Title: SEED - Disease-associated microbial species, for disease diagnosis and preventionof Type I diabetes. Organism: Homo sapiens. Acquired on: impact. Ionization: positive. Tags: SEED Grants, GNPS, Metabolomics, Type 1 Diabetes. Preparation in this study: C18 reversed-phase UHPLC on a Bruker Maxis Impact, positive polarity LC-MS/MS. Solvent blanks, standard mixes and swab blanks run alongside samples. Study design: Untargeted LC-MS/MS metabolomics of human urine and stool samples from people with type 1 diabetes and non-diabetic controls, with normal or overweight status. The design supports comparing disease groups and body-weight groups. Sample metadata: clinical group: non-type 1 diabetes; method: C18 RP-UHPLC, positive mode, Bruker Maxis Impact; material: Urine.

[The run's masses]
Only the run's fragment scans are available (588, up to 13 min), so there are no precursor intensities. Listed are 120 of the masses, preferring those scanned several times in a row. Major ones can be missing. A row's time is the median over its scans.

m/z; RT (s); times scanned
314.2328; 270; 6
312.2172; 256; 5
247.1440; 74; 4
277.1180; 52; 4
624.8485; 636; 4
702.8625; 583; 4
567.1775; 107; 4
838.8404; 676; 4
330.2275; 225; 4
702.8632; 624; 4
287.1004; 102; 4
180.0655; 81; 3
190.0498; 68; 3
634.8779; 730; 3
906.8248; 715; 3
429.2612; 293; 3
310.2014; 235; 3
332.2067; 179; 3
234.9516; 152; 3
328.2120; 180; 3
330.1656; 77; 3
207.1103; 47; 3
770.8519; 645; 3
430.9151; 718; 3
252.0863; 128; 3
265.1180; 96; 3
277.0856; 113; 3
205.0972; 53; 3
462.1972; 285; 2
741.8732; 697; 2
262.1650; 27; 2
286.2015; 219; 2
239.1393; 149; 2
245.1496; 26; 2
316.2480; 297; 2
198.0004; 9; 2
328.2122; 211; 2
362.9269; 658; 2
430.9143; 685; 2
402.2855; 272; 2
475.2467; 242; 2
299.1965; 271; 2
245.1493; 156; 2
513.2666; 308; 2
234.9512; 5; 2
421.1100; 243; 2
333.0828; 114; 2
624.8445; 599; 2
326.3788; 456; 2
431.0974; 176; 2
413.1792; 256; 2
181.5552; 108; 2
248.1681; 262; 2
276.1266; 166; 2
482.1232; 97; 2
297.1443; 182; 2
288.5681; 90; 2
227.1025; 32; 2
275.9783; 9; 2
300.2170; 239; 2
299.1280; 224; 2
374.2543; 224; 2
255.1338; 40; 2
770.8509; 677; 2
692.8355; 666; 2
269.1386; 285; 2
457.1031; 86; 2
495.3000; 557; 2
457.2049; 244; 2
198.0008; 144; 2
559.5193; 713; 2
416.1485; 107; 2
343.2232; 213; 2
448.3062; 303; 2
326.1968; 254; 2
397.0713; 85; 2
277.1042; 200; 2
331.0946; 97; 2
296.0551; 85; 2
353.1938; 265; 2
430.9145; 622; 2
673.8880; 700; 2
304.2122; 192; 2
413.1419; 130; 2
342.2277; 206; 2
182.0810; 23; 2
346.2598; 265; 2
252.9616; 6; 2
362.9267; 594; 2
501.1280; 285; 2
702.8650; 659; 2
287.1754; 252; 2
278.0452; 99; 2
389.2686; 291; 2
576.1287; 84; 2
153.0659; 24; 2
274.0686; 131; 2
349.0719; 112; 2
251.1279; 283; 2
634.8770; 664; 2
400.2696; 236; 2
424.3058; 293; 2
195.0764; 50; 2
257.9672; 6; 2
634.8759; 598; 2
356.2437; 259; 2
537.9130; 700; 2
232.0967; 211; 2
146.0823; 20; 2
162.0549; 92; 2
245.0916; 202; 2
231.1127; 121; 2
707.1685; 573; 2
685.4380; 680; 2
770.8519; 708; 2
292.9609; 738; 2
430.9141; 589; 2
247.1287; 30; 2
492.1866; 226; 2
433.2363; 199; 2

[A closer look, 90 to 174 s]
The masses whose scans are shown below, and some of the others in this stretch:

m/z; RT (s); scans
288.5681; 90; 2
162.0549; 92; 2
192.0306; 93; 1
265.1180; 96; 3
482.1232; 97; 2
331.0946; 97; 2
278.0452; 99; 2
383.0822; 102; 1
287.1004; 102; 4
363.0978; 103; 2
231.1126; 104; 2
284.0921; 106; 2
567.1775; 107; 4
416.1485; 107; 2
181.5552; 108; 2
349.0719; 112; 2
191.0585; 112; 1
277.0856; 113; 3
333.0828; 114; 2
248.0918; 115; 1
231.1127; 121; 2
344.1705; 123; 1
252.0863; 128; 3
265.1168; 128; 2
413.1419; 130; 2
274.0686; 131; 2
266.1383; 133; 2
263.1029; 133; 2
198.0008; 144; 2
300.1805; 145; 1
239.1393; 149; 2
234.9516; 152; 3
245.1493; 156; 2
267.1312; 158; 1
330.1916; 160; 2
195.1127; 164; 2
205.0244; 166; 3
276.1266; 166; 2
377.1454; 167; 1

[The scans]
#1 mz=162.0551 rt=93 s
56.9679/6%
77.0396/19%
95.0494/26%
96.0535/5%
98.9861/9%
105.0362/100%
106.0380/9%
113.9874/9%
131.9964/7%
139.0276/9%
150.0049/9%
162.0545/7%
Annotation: Composition C9H8NO2+; not identified further. This scan alone may not settle the call. Some main peaks are unassigned, so the spectrum may be mixed.

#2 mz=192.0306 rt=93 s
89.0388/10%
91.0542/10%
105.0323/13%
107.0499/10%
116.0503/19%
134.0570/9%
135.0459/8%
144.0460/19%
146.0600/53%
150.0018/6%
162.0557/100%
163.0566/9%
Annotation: Fragments with one fitting formula: 89.0388 C7H5+.

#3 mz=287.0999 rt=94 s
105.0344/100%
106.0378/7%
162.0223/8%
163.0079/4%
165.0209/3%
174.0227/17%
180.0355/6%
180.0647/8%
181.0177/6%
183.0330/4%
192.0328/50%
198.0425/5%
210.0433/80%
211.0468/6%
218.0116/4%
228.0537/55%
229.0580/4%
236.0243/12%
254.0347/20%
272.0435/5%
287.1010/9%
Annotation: Composition C13H16N2NaO4+; not identified further. This scan alone may not settle the call. Some main peaks are unassigned, so the spectrum may be mixed.

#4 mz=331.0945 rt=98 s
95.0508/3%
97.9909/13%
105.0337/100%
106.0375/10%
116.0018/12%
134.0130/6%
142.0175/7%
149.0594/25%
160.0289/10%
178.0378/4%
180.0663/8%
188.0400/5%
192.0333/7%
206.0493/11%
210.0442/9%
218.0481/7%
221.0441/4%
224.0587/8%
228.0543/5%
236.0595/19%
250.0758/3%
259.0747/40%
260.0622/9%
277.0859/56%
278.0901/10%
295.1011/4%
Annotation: Probably not a sample metabolite as such: calcium adduct ion, CaC12H21NO7+.

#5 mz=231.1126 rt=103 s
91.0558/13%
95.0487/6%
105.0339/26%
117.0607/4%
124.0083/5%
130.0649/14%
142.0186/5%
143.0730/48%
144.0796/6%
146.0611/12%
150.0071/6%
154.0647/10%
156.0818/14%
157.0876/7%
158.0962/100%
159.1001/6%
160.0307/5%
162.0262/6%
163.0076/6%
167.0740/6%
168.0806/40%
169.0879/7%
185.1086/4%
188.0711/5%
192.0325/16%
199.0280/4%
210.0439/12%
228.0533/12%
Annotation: Likely Tetrahydroharman-3-carboxylic acid, CC1NC(C(=O)O)Cc2c1[nH]c1ccccc21 (C13H14N2O2, [M+H]+). This scan alone may not settle the call.
Peak formulas, by exact mass: 188.0711 C11H10NO2+ (loss of C2H5N) | 168.0806 C12H10N+ (loss of CH5NO2) | 158.0962 C11H12N+ (loss of C2H3NO2) | 156.0818 C11H10N+ (loss of C2H5NO2) | 154.0647 C11H8N+ (loss of C2H7NO2) | 146.0611 C9H8NO+ (loss of C4H7NO) | 143.0730 C10H9N+• | 130.0649 C9H8N+ indolylmethyl (quinolinium) | 105.0339 C7H5O+ (loss of C6H10N2O) | 95.0487 C6H7O+ (loss of C7H8N2O)
Structure candidates for C13H14N2O2 [M+H]+, most likely first: Tetrahydroharman-3-carboxylic acid, CC1NC(C(=O)O)Cc2c1[nH]c1ccccc21, p=0.80 | not listed, p=0.20

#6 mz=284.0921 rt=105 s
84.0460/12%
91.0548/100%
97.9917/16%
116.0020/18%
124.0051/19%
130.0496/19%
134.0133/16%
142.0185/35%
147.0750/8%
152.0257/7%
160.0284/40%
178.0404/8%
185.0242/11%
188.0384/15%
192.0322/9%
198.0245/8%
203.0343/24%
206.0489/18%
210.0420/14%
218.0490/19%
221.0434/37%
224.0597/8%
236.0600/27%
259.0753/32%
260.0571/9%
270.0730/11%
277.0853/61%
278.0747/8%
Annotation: Fragments with one fitting formula: 130.0496 C5H8NO3+, 91.0548 C7H7+. Often a marker: 91.0548 (benzyl or tropylium); isomers are possible.

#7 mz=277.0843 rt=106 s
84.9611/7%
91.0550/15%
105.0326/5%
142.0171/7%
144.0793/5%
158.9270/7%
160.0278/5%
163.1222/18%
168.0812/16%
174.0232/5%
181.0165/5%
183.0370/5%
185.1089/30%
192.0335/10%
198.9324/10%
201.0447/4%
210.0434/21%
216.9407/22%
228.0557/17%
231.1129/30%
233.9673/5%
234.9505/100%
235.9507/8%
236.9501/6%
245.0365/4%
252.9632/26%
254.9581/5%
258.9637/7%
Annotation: Likely inorganic or metal-containing ion. This scan alone may not settle the call.

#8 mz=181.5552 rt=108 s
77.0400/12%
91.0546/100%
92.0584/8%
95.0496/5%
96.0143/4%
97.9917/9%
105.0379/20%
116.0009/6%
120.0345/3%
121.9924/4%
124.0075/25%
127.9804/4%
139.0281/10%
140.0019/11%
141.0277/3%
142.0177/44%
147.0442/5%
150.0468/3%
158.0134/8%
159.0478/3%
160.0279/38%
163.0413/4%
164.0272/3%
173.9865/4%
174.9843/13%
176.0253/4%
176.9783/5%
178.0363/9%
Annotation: Not annotated.

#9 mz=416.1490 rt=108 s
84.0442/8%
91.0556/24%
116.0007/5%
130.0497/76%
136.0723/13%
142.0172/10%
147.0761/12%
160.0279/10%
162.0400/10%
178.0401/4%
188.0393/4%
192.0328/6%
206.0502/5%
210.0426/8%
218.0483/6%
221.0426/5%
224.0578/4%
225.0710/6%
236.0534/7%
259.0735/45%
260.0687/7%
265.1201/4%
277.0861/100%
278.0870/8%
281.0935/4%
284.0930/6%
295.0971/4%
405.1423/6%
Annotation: Fragments with one fitting formula: 147.0761 C5H11N2O3+, 130.0497 C5H8NO3+, 84.0442 C4H6NO+.

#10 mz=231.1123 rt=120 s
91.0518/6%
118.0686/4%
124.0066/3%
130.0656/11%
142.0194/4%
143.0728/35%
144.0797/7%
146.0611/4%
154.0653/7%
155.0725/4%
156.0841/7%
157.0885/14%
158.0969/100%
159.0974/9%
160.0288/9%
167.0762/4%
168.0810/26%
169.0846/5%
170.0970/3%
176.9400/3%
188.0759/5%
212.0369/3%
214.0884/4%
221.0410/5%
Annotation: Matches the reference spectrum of Tetrahydroharman-3-carboxylic acid. Formula C13H14N2O2, ion [M+H]+, structure CC1NC(C(=O)O)Cc2c1[nH]c1ccccc21.
Peak formulas, by exact mass: 170.0970 C12H12N+ (loss of CH3NO2) | 168.0810 C12H10N+ (loss of CH5NO2) | 158.0969 C11H12N+ (loss of C2H3NO2) | 157.0885 C11H11N+• | 154.0653 C11H8N+ (loss of C2H7NO2) | 146.0611 C9H8NO+ (loss of C4H7NO) | 143.0728 C10H9N+• | 130.0656 C9H8N+ indolylmethyl (quinolinium)

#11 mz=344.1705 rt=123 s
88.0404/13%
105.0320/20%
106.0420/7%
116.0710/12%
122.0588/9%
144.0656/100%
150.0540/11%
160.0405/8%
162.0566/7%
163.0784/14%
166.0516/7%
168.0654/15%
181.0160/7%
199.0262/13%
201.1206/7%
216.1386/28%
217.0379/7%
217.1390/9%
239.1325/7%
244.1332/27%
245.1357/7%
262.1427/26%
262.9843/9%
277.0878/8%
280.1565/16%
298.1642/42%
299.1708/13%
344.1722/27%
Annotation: Ion formula probably C16H26NO7+.
Peak formulas, by exact mass: 344.1722 C16H26NO7+ (precursor) | 298.1642 C15H24NO5+ (loss of CH2O2) | 244.1332 C15H18NO2+ | 216.1386 C14H18NO+ | 168.0654 C8H10NO3+ (loss of C8H16O4) | 144.0656 C6H10NO3+ | 116.0710 C5H10NO2+ | 88.0404 C3H6NO2+

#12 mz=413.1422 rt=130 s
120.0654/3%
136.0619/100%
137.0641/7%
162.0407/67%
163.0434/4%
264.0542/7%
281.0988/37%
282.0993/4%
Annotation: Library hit: N6-Threonylcarbamoyladenosine; C15H20N6O8; [M+H]+; CC(O)C(NC(=O)Nc1ncnc2c1ncn2C1OC(CO)C(O)C1O)C(=O)O.
Peak formulas, by exact mass: 136.0619 C5H6N5+ protonated adenine | 120.0654 C4H10NO3+ (piece *NC(C(=O)O)C(C)O)

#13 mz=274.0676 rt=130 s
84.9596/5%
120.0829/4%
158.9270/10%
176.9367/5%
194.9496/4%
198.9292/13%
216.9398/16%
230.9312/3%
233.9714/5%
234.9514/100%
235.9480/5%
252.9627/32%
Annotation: Likely inorganic or metal-containing ion.

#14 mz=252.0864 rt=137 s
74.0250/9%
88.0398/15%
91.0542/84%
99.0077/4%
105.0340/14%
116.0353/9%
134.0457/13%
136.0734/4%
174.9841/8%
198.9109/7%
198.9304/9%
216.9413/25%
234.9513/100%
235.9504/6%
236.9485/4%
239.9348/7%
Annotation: Fragments with one fitting formula: 91.0542 C7H7+, 88.0398 C3H6NO2+. Often a marker: 91.0542 (benzyl or tropylium); isomers are possible.

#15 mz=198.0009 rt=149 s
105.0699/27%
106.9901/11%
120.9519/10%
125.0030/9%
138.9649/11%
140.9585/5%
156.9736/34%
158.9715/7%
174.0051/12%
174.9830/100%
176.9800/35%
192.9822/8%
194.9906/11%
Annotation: Likely inorganic or metal-containing ion.

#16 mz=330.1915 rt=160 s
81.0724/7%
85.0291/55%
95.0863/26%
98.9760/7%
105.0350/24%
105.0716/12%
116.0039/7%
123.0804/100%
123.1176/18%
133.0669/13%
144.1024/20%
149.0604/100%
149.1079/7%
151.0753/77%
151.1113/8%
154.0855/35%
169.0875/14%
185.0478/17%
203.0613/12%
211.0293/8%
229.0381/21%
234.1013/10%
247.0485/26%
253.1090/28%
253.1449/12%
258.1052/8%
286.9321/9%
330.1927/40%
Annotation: [M+H]+ of CAR 9:2;O2, C16H27NO6 (rule-based lipid annotation).
Peak formulas, by exact mass: 330.1927 C16H28NO6+ (precursor) | 154.0855 C8H12NO2+ (loss of C8H16O4) | 151.1113 C10H15O+ (loss of C6H13NO5) | 151.0753 C9H11O2+ (loss of C7H17NO4) | 149.0604 C9H9O2+ | 144.1024 C7H14NO2+ (loss of C9H14O4) | 123.1176 C9H15+ | 123.0804 C8H11O+ | 95.0863 C7H11+ | 85.0291 C4H5O2+

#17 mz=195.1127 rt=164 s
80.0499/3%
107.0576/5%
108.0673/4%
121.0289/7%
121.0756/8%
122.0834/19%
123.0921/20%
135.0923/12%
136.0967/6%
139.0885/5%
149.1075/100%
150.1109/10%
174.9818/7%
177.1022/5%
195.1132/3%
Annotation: Likely formula C10H14N2O2 ([M+H]+, ion C10H15N2O2+).
Peak formulas, by exact mass: 195.1132 C10H15N2O2+ (precursor) | 177.1022 C10H13N2O+ (loss of H2O) | 149.1075 C9H13N2+ (loss of CH2O2) | 135.0923 C8H11N2+ (loss of C2H4O2) | 123.0921 C7H11N2+ (loss of C3H4O2) | 122.0834 C7H10N2+• | 121.0756 C7H9N2+ (loss of C3H6O2) | 121.0289 C7H5O2+ (loss of C3H10N2)
Structure candidates for C10H14N2O2 [M+H]+, most likely first: 4-(5,6-dimethylpyrazin-2-yl)butanoic acid, Cc1ncc(CCCC(=O)O)nc1C, p=0.10 | Cc1cnc(C)c(CCCC(=O)O)n1 (in silico), p=0.07 | Cc1cnc(CCCC(=O)O)c(C)n1 (in silico), p=0.04 | not listed, p=0.79

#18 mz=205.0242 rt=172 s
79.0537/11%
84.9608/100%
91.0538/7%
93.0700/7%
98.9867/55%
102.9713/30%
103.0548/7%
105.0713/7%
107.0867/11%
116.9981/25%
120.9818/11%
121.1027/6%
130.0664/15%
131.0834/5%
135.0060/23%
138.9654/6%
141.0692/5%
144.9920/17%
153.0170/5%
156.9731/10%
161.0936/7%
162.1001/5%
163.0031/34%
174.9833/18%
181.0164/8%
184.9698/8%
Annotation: Fragments with one fitting formula: 91.0538 C7H7+.

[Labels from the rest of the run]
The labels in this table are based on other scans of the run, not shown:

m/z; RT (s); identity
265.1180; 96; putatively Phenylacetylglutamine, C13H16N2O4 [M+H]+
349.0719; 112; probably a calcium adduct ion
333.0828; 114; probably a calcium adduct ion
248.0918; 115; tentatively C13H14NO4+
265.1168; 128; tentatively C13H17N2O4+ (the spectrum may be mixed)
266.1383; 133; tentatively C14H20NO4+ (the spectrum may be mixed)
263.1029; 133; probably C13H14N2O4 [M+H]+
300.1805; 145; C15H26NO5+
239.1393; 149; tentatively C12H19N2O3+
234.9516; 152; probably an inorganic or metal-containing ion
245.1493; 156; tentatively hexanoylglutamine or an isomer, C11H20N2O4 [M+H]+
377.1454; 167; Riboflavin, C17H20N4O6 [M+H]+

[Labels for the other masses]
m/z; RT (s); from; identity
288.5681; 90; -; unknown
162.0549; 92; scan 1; probably C9H8NO2+ (the spectrum may be mixed)
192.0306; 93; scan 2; unknown
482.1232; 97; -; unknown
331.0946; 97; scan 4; probably a calcium adduct ion
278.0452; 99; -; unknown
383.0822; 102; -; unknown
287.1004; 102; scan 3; probably C13H16N2NaO4+ (the spectrum may be mixed)
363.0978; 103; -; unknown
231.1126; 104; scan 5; likely Tetrahydroharman-3-carboxylic acid, C13H14N2O2 [M+H]+
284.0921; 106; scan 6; unknown
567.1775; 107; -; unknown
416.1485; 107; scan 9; unknown
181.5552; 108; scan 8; unknown
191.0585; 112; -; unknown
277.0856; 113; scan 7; probably an inorganic or metal-containing ion
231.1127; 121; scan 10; putatively Tetrahydroharman-3-carboxylic acid, C13H14N2O2 [M+H]+
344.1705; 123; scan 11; tentatively C16H26NO7+
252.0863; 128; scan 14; unknown
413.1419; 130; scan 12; putatively N6-Threonylcarbamoyladenosine, C15H20N6O8 [M+H]+
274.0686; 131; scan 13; probably an inorganic or metal-containing ion
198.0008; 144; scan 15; probably an inorganic or metal-containing ion
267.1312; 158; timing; probably [M+Na]+ of the molecule that gives 245.1493 (tentatively hexanoylglutamine or an isomer)
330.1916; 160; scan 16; CAR 9:2;O2, C16H27NO6 [M+H]+
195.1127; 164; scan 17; probably C10H14N2O2 [M+H]+
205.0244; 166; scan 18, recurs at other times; unknown (perhaps background, or a peak's tail)
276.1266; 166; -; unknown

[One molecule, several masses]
- At 156 s, 2 masses probably come from one molecule, tentatively hexanoylglutamine or an isomer (C11H20N2O4): 245.1493 [M+H]+ and 267.1312 [M+Na]+.